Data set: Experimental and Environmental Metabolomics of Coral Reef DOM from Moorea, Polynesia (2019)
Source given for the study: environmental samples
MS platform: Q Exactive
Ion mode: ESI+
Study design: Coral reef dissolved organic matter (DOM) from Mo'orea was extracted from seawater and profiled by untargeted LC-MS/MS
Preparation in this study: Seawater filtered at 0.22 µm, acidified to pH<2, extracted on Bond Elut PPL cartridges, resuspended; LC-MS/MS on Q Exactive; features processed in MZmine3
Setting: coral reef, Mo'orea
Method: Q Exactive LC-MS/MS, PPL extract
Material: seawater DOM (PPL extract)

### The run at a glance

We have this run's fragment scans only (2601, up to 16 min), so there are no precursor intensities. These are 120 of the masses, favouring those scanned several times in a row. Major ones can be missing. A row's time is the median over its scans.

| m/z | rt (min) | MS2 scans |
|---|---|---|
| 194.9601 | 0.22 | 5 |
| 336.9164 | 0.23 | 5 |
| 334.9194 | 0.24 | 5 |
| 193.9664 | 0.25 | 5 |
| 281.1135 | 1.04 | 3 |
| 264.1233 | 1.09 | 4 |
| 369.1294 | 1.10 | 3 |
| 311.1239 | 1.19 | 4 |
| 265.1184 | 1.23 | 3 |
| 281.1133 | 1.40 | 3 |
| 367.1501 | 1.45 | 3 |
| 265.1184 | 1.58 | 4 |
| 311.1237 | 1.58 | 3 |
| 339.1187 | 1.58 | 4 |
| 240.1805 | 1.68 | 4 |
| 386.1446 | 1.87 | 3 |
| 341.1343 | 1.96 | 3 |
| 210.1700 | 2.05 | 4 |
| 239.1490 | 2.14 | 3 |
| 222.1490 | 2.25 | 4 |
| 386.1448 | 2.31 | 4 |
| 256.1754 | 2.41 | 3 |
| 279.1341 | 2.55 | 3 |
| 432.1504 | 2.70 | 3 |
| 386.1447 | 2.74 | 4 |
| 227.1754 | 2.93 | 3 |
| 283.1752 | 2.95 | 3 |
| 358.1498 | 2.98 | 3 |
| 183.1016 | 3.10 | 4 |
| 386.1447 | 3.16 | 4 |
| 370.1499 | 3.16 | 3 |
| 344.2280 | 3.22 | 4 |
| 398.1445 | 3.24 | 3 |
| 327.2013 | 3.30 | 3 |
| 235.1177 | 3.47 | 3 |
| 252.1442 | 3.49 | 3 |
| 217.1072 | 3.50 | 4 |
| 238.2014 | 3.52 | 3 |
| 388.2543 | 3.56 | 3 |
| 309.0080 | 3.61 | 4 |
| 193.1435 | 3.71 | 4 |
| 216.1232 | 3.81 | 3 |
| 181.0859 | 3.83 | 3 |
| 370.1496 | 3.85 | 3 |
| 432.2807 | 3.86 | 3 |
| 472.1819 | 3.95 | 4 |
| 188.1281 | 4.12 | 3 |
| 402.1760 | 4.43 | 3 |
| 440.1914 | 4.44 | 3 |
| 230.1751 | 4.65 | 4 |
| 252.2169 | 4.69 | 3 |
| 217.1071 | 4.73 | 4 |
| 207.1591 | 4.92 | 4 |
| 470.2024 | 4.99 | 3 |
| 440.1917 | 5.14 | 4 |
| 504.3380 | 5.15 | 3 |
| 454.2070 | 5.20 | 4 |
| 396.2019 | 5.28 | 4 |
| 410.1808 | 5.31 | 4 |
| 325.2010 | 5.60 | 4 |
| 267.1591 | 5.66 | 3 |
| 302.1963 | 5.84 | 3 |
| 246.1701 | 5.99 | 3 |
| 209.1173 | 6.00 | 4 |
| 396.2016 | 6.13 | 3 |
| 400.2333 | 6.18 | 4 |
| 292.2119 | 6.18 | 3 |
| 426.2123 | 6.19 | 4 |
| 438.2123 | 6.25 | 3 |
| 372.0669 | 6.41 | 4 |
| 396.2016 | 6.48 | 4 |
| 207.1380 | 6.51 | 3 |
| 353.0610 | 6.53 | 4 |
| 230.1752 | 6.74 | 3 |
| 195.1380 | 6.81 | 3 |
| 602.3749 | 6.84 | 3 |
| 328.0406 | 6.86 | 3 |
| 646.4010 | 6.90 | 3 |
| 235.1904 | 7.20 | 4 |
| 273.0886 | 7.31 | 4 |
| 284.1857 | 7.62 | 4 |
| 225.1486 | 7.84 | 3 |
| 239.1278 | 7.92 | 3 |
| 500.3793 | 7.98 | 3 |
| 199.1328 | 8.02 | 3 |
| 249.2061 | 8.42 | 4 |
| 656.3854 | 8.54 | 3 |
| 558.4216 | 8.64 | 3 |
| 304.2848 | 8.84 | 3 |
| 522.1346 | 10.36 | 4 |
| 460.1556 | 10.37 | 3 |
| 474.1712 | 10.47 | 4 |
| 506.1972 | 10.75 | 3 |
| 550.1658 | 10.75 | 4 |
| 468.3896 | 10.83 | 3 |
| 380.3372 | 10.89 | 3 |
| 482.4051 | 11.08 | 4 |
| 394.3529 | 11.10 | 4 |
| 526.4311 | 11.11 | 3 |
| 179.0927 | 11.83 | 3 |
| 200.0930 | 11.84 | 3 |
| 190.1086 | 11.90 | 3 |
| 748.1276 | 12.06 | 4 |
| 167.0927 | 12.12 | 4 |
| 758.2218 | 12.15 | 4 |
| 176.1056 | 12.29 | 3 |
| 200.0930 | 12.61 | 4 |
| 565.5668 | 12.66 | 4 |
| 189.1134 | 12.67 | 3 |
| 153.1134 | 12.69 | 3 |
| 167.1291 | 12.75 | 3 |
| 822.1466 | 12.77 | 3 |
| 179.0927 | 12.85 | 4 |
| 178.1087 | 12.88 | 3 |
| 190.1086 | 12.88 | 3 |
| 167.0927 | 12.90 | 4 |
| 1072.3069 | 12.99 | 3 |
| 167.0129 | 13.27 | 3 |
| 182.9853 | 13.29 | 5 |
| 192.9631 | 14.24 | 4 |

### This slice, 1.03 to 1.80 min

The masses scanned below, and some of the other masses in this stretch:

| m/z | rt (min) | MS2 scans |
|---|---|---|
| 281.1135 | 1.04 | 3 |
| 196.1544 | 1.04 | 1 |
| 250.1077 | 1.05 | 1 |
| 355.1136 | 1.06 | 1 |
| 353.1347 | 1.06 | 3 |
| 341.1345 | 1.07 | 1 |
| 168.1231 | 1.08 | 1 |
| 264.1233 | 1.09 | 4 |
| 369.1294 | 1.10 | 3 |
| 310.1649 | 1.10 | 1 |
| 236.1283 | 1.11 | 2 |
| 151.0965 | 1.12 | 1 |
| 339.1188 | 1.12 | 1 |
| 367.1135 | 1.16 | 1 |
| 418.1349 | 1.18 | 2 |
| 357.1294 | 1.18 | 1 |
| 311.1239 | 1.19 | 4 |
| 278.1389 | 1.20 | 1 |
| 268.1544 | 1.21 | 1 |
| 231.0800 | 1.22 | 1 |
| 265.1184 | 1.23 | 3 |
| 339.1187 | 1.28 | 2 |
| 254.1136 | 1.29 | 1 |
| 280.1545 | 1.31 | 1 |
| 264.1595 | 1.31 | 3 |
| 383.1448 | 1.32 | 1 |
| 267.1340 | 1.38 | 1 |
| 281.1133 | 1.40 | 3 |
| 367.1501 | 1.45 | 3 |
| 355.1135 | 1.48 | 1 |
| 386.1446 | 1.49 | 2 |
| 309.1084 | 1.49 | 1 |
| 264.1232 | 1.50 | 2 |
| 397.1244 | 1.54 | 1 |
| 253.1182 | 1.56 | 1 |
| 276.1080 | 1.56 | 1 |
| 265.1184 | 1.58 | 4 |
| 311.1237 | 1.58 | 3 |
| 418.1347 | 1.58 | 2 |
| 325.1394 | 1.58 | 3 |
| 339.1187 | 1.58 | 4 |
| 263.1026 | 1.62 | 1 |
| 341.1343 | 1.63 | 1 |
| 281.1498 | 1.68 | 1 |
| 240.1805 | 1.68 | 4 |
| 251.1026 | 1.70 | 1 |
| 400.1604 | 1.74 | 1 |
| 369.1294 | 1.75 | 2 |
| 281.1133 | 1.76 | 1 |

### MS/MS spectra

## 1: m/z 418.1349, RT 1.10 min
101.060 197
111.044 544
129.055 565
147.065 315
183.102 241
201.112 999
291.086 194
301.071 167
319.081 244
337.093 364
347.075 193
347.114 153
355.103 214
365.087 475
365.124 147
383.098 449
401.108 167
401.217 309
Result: C17H24NO11+; most likely C17H20O11 as [M+NH4]+. No structure assigned.
Fragment ions:
  401.108: C17H21O11+ (NH3 lost)
  383.098: C17H19O10+ (H2O + NH3 lost)
  365.087: C17H17O9+ (2 H2O + NH3 lost)
  355.103: C16H19O9+ (CH5NO2 lost)
  347.075: C17H15O8+
  337.093: C16H17O8+
  319.081: C16H15O7+
  301.071: C16H13O6+
  291.086: C15H15O6+
  201.112: C10H17O4+
  183.102: C10H15O3+
  147.065: C6H11O4+
  129.055: C6H9O3+
  111.044: C6H7O2+
  101.060: C5H9O2+

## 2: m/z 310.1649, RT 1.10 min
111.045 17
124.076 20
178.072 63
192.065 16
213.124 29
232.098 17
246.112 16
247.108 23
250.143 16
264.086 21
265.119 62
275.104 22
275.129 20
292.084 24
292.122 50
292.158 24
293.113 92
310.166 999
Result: The ion is C16H24NO5+. Another ion of the same compound would help confirm this.

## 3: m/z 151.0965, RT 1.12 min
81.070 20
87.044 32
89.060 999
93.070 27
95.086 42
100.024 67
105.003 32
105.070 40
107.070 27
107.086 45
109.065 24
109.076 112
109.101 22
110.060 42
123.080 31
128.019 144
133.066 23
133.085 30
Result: Likely Triethylene glycol, OCCOCCOCCO (C6H14O4, [M+H]+).
Fragment ions:
  89.060: C4H9O2+ (piece *CCOCCO)
Candidates for C6H14O4 [M+H]+, with the chance of each:
  Triethylene glycol, OCCOCCOCCO: 80%
  something else: 20%

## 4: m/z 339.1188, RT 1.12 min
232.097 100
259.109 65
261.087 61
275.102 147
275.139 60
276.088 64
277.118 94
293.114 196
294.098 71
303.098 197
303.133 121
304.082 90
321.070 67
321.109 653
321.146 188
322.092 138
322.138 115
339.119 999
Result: C15H19N2O7+; most likely C15H18N2O7 as [M+H]+. No structure assigned.
Fragment ions:
  339.119: precursor
  322.092: C15H16NO7+ (NH3 lost)
  321.109: C15H17N2O6+ (H2O lost)
  304.082: C15H14NO6+ (H2O + NH3 lost)
  303.098: C15H15N2O5+ (2 H2O lost)
  294.098: C14H16NO6+ (CH3NO lost)
  293.114: C14H17N2O5+ (CH2O2 lost)
  277.118: C14H17N2O4+ (CH2O3 lost)
  275.102: C14H15N2O4+ (CH2O2 + H2O lost)
  261.087: C13H13N2O4+ (C2H6O3 lost)
  232.097: C13H14NO3+ (C2H5NO4 lost)

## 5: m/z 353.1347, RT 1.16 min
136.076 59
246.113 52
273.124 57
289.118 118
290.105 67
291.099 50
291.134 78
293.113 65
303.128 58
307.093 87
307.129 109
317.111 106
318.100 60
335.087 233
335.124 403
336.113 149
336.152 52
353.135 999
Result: Ion formula probably C16H21N2O7+.
Fragment ions:
  353.135: precursor
  335.124: C16H19N2O6+ (H2O lost)
  307.129: C15H19N2O5+ (CH2O2 lost)
  307.093: C14H15N2O6+ (C2H6O lost)
  293.113: C14H17N2O5+ (C2H4O2 lost)
  291.134: C15H19N2O4+ (CH2O3 lost)
  291.099: C14H15N2O5+ (C2H6O2 lost)
  289.118: C15H17N2O4+ (CH2O2 + H2O lost)
  273.124: C15H17N2O3+ (CH4O4 lost)
  246.113: C14H16NO3+ (C2H5NO4 lost)
  136.076: C8H10NO+

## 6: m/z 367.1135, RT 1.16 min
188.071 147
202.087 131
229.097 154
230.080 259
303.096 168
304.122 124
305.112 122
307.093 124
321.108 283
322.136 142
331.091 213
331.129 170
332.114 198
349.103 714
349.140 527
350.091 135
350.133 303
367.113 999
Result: Ion formula probably C16H19N2O8+.
Fragment ions:
  367.113: precursor
  349.103: C16H17N2O7+ (H2O lost)
  321.108: C15H17N2O6+ (CH2O2 lost)
  307.093: C14H15N2O6+ (C2H4O2 lost)
  230.080: C13H12NO3+ (C3H7NO5 lost)
  229.097: C13H13N2O2+ (C3H6O6 lost)
  202.087: C12H12NO2+ (C4H7NO6 lost)
  188.071: C11H10NO2+ (C5H9NO6 lost)

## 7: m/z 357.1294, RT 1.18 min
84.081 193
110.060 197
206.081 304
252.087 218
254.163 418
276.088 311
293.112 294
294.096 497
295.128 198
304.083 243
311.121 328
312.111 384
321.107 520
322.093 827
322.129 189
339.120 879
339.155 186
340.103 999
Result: C15H21N2O8+; most likely C15H20N2O8 as [M+H]+. No structure assigned.
Fragment ions:
  340.103: C15H18NO8+ (NH3 lost)
  339.120: C15H19N2O7+ (H2O lost)
  322.093: C15H16NO7+ (H2O + NH3 lost)
  293.112: C14H17N2O5+ (CH2O2 + H2O lost)
  252.087: C12H14NO5+ (C3H7NO3 lost)
  206.081: C11H12NO3+ (C4H9NO5 lost)
  110.060: C6H8NO+
  84.081: C5H10N+

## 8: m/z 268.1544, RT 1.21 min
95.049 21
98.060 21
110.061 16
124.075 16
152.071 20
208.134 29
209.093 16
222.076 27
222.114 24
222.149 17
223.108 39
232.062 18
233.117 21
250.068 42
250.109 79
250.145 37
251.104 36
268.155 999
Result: Ion formula probably C14H22NO4+.

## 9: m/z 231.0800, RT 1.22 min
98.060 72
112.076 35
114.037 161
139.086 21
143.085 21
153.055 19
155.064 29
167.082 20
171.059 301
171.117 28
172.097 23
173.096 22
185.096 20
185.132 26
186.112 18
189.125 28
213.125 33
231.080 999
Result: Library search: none. Ranked ion formulas (unconfirmed): C9H15N2O3S+ 0.27. Losses from the precursor: C2H4O2 to 171.059. Fragments with one fitting formula: 172.097 C8H14NO3+, 167.082 C8H11N2O2+, 153.055 C8H9O3+, 139.086 C7H11N2O+, 112.076 C6H10NO+, 98.060 C5H8NO+.

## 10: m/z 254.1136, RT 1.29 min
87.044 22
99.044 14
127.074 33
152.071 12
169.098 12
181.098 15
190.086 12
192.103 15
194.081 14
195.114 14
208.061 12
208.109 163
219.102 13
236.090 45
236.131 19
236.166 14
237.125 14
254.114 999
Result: Ion formula probably C11H16N3O4+.
Fragment ions:
  254.114: precursor
  208.109: C10H14N3O2+ (CH2O2 lost)
  208.061: C10H10NO4+ (CH6N2 lost)
  195.114: C10H15N2O2+ (CHNO2 lost)
  194.081: C10H12NO3+ (CH4N2O lost)
  181.098: C9H13N2O2+ (C2H3NO2 lost)
  169.098: C8H13N2O2+ (C3H3NO2 lost)
  152.071: C8H10NO2+ (C3H6N2O2 lost)
  99.044: C5H7O2+ (C6H9N3O2 lost)
  87.044: C4H7O2+ (C7H9N3O2 lost)

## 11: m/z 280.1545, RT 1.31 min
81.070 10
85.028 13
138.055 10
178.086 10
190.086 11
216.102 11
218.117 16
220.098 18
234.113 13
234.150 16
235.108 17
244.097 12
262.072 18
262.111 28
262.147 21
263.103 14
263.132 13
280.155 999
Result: Ion formula probably C15H22NO4+.
Fragment ions:
  280.155: precursor
  234.113: C13H16NO3+ (C2H6O lost)
  218.117: C13H16NO2+ (C2H6O2 lost)
  216.102: C13H14NO2+
  190.086: C11H12NO2+ (C4H10O2 lost)
  178.086: C10H12NO2+ (C5H10O2 lost)
  138.055: C7H8NO2+ (C8H14O2 lost)
  85.028: C4H5O2+ (C11H17NO2 lost)
  81.070: C6H9+ (C9H13NO4 lost)

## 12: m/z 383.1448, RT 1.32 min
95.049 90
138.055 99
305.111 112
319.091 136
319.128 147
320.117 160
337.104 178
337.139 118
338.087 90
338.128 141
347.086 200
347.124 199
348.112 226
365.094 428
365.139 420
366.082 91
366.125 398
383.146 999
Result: Ion formula probably C17H23N2O8+. Another ion of the same compound would help confirm this.

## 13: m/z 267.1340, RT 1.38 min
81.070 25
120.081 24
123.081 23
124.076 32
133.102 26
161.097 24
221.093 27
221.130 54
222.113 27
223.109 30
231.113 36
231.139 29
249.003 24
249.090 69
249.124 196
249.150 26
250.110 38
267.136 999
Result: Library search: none. No formula scored well. Losses from the precursor: H2O to 249.124, 2 H2O to 231.113, CH3NO to 222.113, C2H6O to 221.093. Fragments with one fitting formula: 124.076 C7H10NO+, 123.081 C8H11O+, 81.070 C6H9+.

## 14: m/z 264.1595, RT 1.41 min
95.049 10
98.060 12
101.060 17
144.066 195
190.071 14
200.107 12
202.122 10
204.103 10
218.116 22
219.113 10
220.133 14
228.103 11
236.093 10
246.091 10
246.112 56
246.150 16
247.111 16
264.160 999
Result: Ion formula probably C15H22NO3+.
Fragment ions:
  264.160: precursor
  220.133: C13H18NO2+ (C2H4O lost)
  204.103: C12H14NO2+ (C3H8O lost)
  202.122: C13H16NO+ (C2H6O2 lost)
  200.107: C13H14NO+
  144.066: C6H10NO3+ (C9H12 lost)
  101.060: C5H9O2+ (C10H13NO lost)
  98.060: C5H8NO+ (C10H14O2 lost)
  95.049: C6H7O+ (C9H15NO2 lost)

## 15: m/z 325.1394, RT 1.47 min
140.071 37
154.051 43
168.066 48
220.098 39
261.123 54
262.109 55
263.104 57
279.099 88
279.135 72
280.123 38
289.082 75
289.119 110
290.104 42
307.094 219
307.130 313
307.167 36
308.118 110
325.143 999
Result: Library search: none. No formula scored well. Losses from the precursor: H2O to 307.130, 2 H2O to 289.119, CH2O2 to 279.135, C2H6O to 279.099. Fragments with one fitting formula: 140.071 C7H10NO2+.

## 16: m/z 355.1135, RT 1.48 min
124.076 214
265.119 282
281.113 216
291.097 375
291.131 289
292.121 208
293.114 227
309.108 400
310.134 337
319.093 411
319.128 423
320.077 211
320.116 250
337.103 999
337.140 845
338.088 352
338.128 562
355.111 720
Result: C15H19N2O8+; most likely C15H18N2O8 as [M+H]+. No structure assigned.
Fragment ions:
  355.111: precursor
  338.088: C15H16NO8+ (NH3 lost)
  337.103: C15H17N2O7+ (H2O lost)
  320.077: C15H14NO7+ (H2O + NH3 lost)
  319.093: C15H15N2O6+ (2 H2O lost)
  309.108: C14H17N2O6+ (CH2O2 lost)
  293.114: C14H17N2O5+ (CH2O3 lost)
  281.113: C13H17N2O5+ (C2H2O3 lost)
  265.119: C13H17N2O4+ (C2H2O4 lost)
  124.076: C7H10NO+

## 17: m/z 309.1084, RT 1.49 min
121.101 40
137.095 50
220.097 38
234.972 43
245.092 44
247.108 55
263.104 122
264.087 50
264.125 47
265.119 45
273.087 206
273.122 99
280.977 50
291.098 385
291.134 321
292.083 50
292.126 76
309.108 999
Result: C14H17N2O6+; most likely C14H16N2O6 as [M+H]+. No structure assigned.
Fragment ions:
  309.108: precursor
  291.098: C14H15N2O5+ (H2O lost)
  273.087: C14H13N2O4+ (2 H2O lost)
  264.087: C13H14NO5+ (CH3NO lost)
  263.104: C13H15N2O4+ (CH2O2 lost)
  247.108: C13H15N2O3+ (CH2O3 lost)
  245.092: C13H13N2O3+ (CH2O2 + H2O lost)
  220.097: C12H14NO3+ (C2H3NO3 lost)
  121.101: C9H13+ (C5H4N2O6 lost)

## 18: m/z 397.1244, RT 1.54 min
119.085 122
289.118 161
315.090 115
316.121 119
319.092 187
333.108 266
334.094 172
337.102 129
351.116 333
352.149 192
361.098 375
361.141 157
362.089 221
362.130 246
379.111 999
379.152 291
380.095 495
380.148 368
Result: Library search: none. No formula scored well. Losses from the precursor: C2H4O2 to 337.102, CH2O2 + H2O to 333.108. Fragments with one fitting formula: 119.085 C9H11+.

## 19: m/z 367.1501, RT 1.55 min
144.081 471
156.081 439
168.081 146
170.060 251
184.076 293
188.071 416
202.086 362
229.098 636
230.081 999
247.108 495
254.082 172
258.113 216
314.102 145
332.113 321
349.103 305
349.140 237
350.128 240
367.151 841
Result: [M+H]+ of C17H22N2O7; probably 1-beta-D-Glucopyranosyl-L-tryptophan, NC(Cc1cn(C2OC(CO)C(O)C(O)C2O)c2ccccc12)C(=O)O or a near isomer.
Fragment ions:
  367.151: precursor
  349.140: C17H21N2O6+ (H2O lost)
  332.113: C17H18NO6+ (H2O + NH3 lost)
  314.102: C17H16NO5+ (2 H2O + NH3 lost)
  258.113: C15H16NO3+ (C2H7NO4 lost)
  254.082: C15H12NO3+
  247.108: C13H15N2O3+ (C4H8O4 lost)
  230.081: C13H12NO3+ (C4H11NO4 lost)
  229.098: C13H13N2O2+ (C4H10O5 lost)
  202.086: C12H12NO2+ (C5H11NO5 lost)
  188.071: C11H10NO2+ (C6H13NO5 lost)
  184.076: C12H10NO+ (C5H13NO6 lost)
  170.060: C11H8NO+ (C6H15NO6 lost)
  168.081: C12H10N+ (C5H13NO7 lost)
  156.081: C11H10N+
  144.081: C10H10N+

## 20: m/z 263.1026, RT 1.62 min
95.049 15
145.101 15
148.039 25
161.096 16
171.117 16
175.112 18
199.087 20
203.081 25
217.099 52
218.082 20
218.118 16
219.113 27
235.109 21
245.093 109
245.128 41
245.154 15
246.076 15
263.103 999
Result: The ion is C13H15N2O4+.
Fragment ions:
  263.103: precursor
  246.076: C13H12NO4+ (NH3 lost)
  245.093: C13H13N2O3+ (H2O lost)
  235.109: C12H15N2O3+ (CO lost)
  219.113: C12H15N2O2+ (CO2 lost)
  218.082: C12H12NO3+ (CH3NO lost)
  203.081: C11H11N2O2+ (C2H4O2 lost)
  199.087: C12H11N2O+ (CH2O2 + H2O lost)
  175.112: C12H15O+ (CN2O3 lost)
  161.096: C11H13O+ (C2H2N2O3 lost)
  148.039: C8H6NO2+ (C5H9NO2 lost)
  145.101: C11H13+ (C2H2N2O4 lost)
  95.049: C6H7O+ (C7H8N2O3 lost)

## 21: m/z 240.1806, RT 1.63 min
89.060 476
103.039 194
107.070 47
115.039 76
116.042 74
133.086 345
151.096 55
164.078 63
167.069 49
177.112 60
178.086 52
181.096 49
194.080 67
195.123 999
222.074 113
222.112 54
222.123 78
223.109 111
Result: C10H26NO5+; most likely C10H22O5 as [M+NH4]+. No structure assigned. Likely class: Organooxygen compounds.
Fragment ions:
  195.123: C8H19O5+ (C2H7N lost)
  177.112: C8H17O4+
  151.096: C6H15O4+ (C4H11NO lost)
  115.039: C5H7O3+
  107.070: C4H11O3+ (C6H15NO2 lost)
  103.039: C4H7O3+
  89.060: C4H9O2+
Candidates for C10H22O5 [M+NH4]+, with the chance of each:
  3,6,9,12-Tetraoxatetradecan-1-ol, CCOCCOCCOCCOCCO: 43%
  something else: 57%

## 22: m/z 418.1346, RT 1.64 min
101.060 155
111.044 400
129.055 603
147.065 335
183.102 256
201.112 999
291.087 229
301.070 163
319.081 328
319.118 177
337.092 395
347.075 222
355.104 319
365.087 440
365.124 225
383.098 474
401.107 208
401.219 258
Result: C17H24NO11+; most likely C17H20O11 as [M+NH4]+. No structure assigned.
Fragment ions:
  383.098: C17H19O10+ (H2O + NH3 lost)
  365.087: C17H17O9+ (2 H2O + NH3 lost)
  337.092: C16H17O8+
  319.081: C16H15O7+
  301.070: C16H13O6+
  291.087: C15H15O6+
  201.112: C10H17O4+
  183.102: C10H15O3+
  147.065: C6H11O4+
  129.055: C6H9O3+
  111.044: C6H7O2+
  101.060: C5H9O2+

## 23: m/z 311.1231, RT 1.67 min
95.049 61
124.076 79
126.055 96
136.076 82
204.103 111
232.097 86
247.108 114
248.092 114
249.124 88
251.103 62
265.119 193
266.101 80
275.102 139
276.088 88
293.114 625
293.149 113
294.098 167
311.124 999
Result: C14H19N2O6+; most likely C14H18N2O6 as [M+H]+. No structure assigned.
Fragment ions:
  311.124: precursor
  293.114: C14H17N2O5+ (H2O lost)
  276.088: C14H14NO5+ (H2O + NH3 lost)
  275.102: C14H15N2O4+ (2 H2O lost)
  265.119: C13H17N2O4+ (CH2O2 lost)
  251.103: C12H15N2O4+ (C2H4O2 lost)
  249.124: C13H17N2O3+ (CH2O3 lost)
  248.092: C13H14NO4+ (CH5NO2 lost)
  247.108: C13H15N2O3+ (CH2O2 + H2O lost)
  232.097: C13H14NO3+ (CH5NO3 lost)
  204.103: C12H14NO2+ (C2H5NO4 lost)
  136.076: C8H10NO+ (C6H9NO5 lost)
  126.055: C6H8NO2+ (C8H11NO4 lost)
  124.076: C7H10NO+ (C7H9NO5 lost)
  95.049: C6H7O+

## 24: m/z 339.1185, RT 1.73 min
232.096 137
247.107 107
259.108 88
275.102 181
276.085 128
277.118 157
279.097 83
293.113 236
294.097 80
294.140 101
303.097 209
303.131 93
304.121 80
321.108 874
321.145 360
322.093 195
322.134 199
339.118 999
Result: C15H19N2O7+; most likely C15H18N2O7 as [M+H]+. No structure assigned.
Fragment ions:
  339.118: precursor
  321.108: C15H17N2O6+ (H2O lost)
  303.097: C15H15N2O5+ (2 H2O lost)
  294.097: C14H16NO6+ (CH3NO lost)
  293.113: C14H17N2O5+ (CH2O2 lost)
  279.097: C13H15N2O5+ (C2H4O2 lost)
  277.118: C14H17N2O4+ (CH2O3 lost)
  275.102: C14H15N2O4+ (CH2O2 + H2O lost)
  259.108: C14H15N2O3+ (CH4O4 lost)
  247.107: C13H15N2O3+ (C2H4O4 lost)
  232.096: C13H14NO3+ (C2H5NO4 lost)

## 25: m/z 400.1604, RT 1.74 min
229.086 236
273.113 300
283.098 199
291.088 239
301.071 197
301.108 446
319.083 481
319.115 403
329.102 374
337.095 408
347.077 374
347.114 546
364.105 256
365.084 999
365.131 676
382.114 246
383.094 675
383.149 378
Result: The ion is C18H26NO9+. This scan alone may not settle the call.

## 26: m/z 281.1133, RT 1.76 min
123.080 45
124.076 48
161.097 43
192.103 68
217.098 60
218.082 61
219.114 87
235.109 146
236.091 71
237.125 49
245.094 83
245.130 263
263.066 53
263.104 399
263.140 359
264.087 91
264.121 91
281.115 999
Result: The ion is C13H17N2O5+. This scan alone may not settle the call.

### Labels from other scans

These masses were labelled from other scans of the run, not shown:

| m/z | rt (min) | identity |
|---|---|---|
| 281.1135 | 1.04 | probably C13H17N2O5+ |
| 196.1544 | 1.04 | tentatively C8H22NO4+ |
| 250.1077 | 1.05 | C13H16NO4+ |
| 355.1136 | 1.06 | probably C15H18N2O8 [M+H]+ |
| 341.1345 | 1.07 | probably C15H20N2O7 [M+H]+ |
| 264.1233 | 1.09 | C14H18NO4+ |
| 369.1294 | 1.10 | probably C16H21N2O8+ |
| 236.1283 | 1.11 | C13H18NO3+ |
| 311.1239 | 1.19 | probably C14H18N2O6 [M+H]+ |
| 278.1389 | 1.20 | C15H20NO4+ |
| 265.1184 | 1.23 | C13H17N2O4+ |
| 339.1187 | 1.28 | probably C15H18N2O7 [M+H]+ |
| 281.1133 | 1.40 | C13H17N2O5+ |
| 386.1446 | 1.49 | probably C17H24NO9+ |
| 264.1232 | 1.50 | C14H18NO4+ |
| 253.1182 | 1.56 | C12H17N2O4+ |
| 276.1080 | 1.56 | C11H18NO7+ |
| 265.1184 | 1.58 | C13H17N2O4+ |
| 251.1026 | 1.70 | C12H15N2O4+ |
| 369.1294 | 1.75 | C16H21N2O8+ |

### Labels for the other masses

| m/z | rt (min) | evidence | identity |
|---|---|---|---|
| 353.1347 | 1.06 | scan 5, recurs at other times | tentatively C16H21N2O7+ (perhaps background, or a peak's tail) |
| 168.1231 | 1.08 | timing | probably [M+NH4]+ of the molecule that gives 151.0965 (likely Triethylene glycol), usually a lab contaminant |
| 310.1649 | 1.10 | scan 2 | probably C16H24NO5+ |
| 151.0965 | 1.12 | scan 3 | likely Triethylene glycol, C6H14O4 [M+H]+, usually a lab contaminant |
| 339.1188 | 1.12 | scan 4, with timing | probably [M+H-H2O]+ of the molecule that gives 357.1294 (C15H20N2O8) |
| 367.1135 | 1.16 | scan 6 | tentatively C16H19N2O8+ |
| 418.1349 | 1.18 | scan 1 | probably C17H20O11 [M+NH4]+ |
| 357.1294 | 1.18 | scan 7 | probably C15H20N2O8 [M+H]+ |
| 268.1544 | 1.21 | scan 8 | tentatively C14H22NO4+ |
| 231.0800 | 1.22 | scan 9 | unassigned |
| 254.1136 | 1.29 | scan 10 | tentatively C11H16N3O4+ |
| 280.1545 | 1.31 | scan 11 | tentatively C15H22NO4+ |
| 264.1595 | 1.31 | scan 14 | tentatively C15H22NO3+ |
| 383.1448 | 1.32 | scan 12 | tentatively C17H23N2O8+ |
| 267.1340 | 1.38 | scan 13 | unassigned |
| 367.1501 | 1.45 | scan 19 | likely 1-beta-D-Glucopyranosyl-L-tryptophan or an isomer, C17H22N2O7 [M+H]+ |
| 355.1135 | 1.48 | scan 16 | probably C15H18N2O8 [M+H]+ |
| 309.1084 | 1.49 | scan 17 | probably C14H16N2O6 [M+H]+ |
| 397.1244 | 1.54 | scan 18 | unassigned |
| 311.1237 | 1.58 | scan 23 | probably C14H18N2O6 [M+H]+ |
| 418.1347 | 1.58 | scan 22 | probably C17H20O11 [M+NH4]+ |
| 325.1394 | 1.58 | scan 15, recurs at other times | unassigned (perhaps background, or a peak's tail) |
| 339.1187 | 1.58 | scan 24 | probably C15H18N2O7 [M+H]+ |
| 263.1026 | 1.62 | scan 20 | C13H15N2O4+ |
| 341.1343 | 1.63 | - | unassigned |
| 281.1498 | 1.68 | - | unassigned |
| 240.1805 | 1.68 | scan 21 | probably C10H22O5 [M+NH4]+ |
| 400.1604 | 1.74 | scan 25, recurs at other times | probably C18H26NO9+ (perhaps background, or a peak's tail) |
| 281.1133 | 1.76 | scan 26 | probably C13H17N2O5+ |

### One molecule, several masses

- At 1.12 min, 2 masses probably come from one molecule, likely Triethylene glycol (C6H14O4), usually a lab contaminant: 151.0965 [M+H]+ and 168.1231 [M+NH4]+.
- At 1.18 min, 2 masses probably come from one molecule, C15H20N2O8: 357.1294 [M+H]+ and 339.1188 [M+H-H2O]+.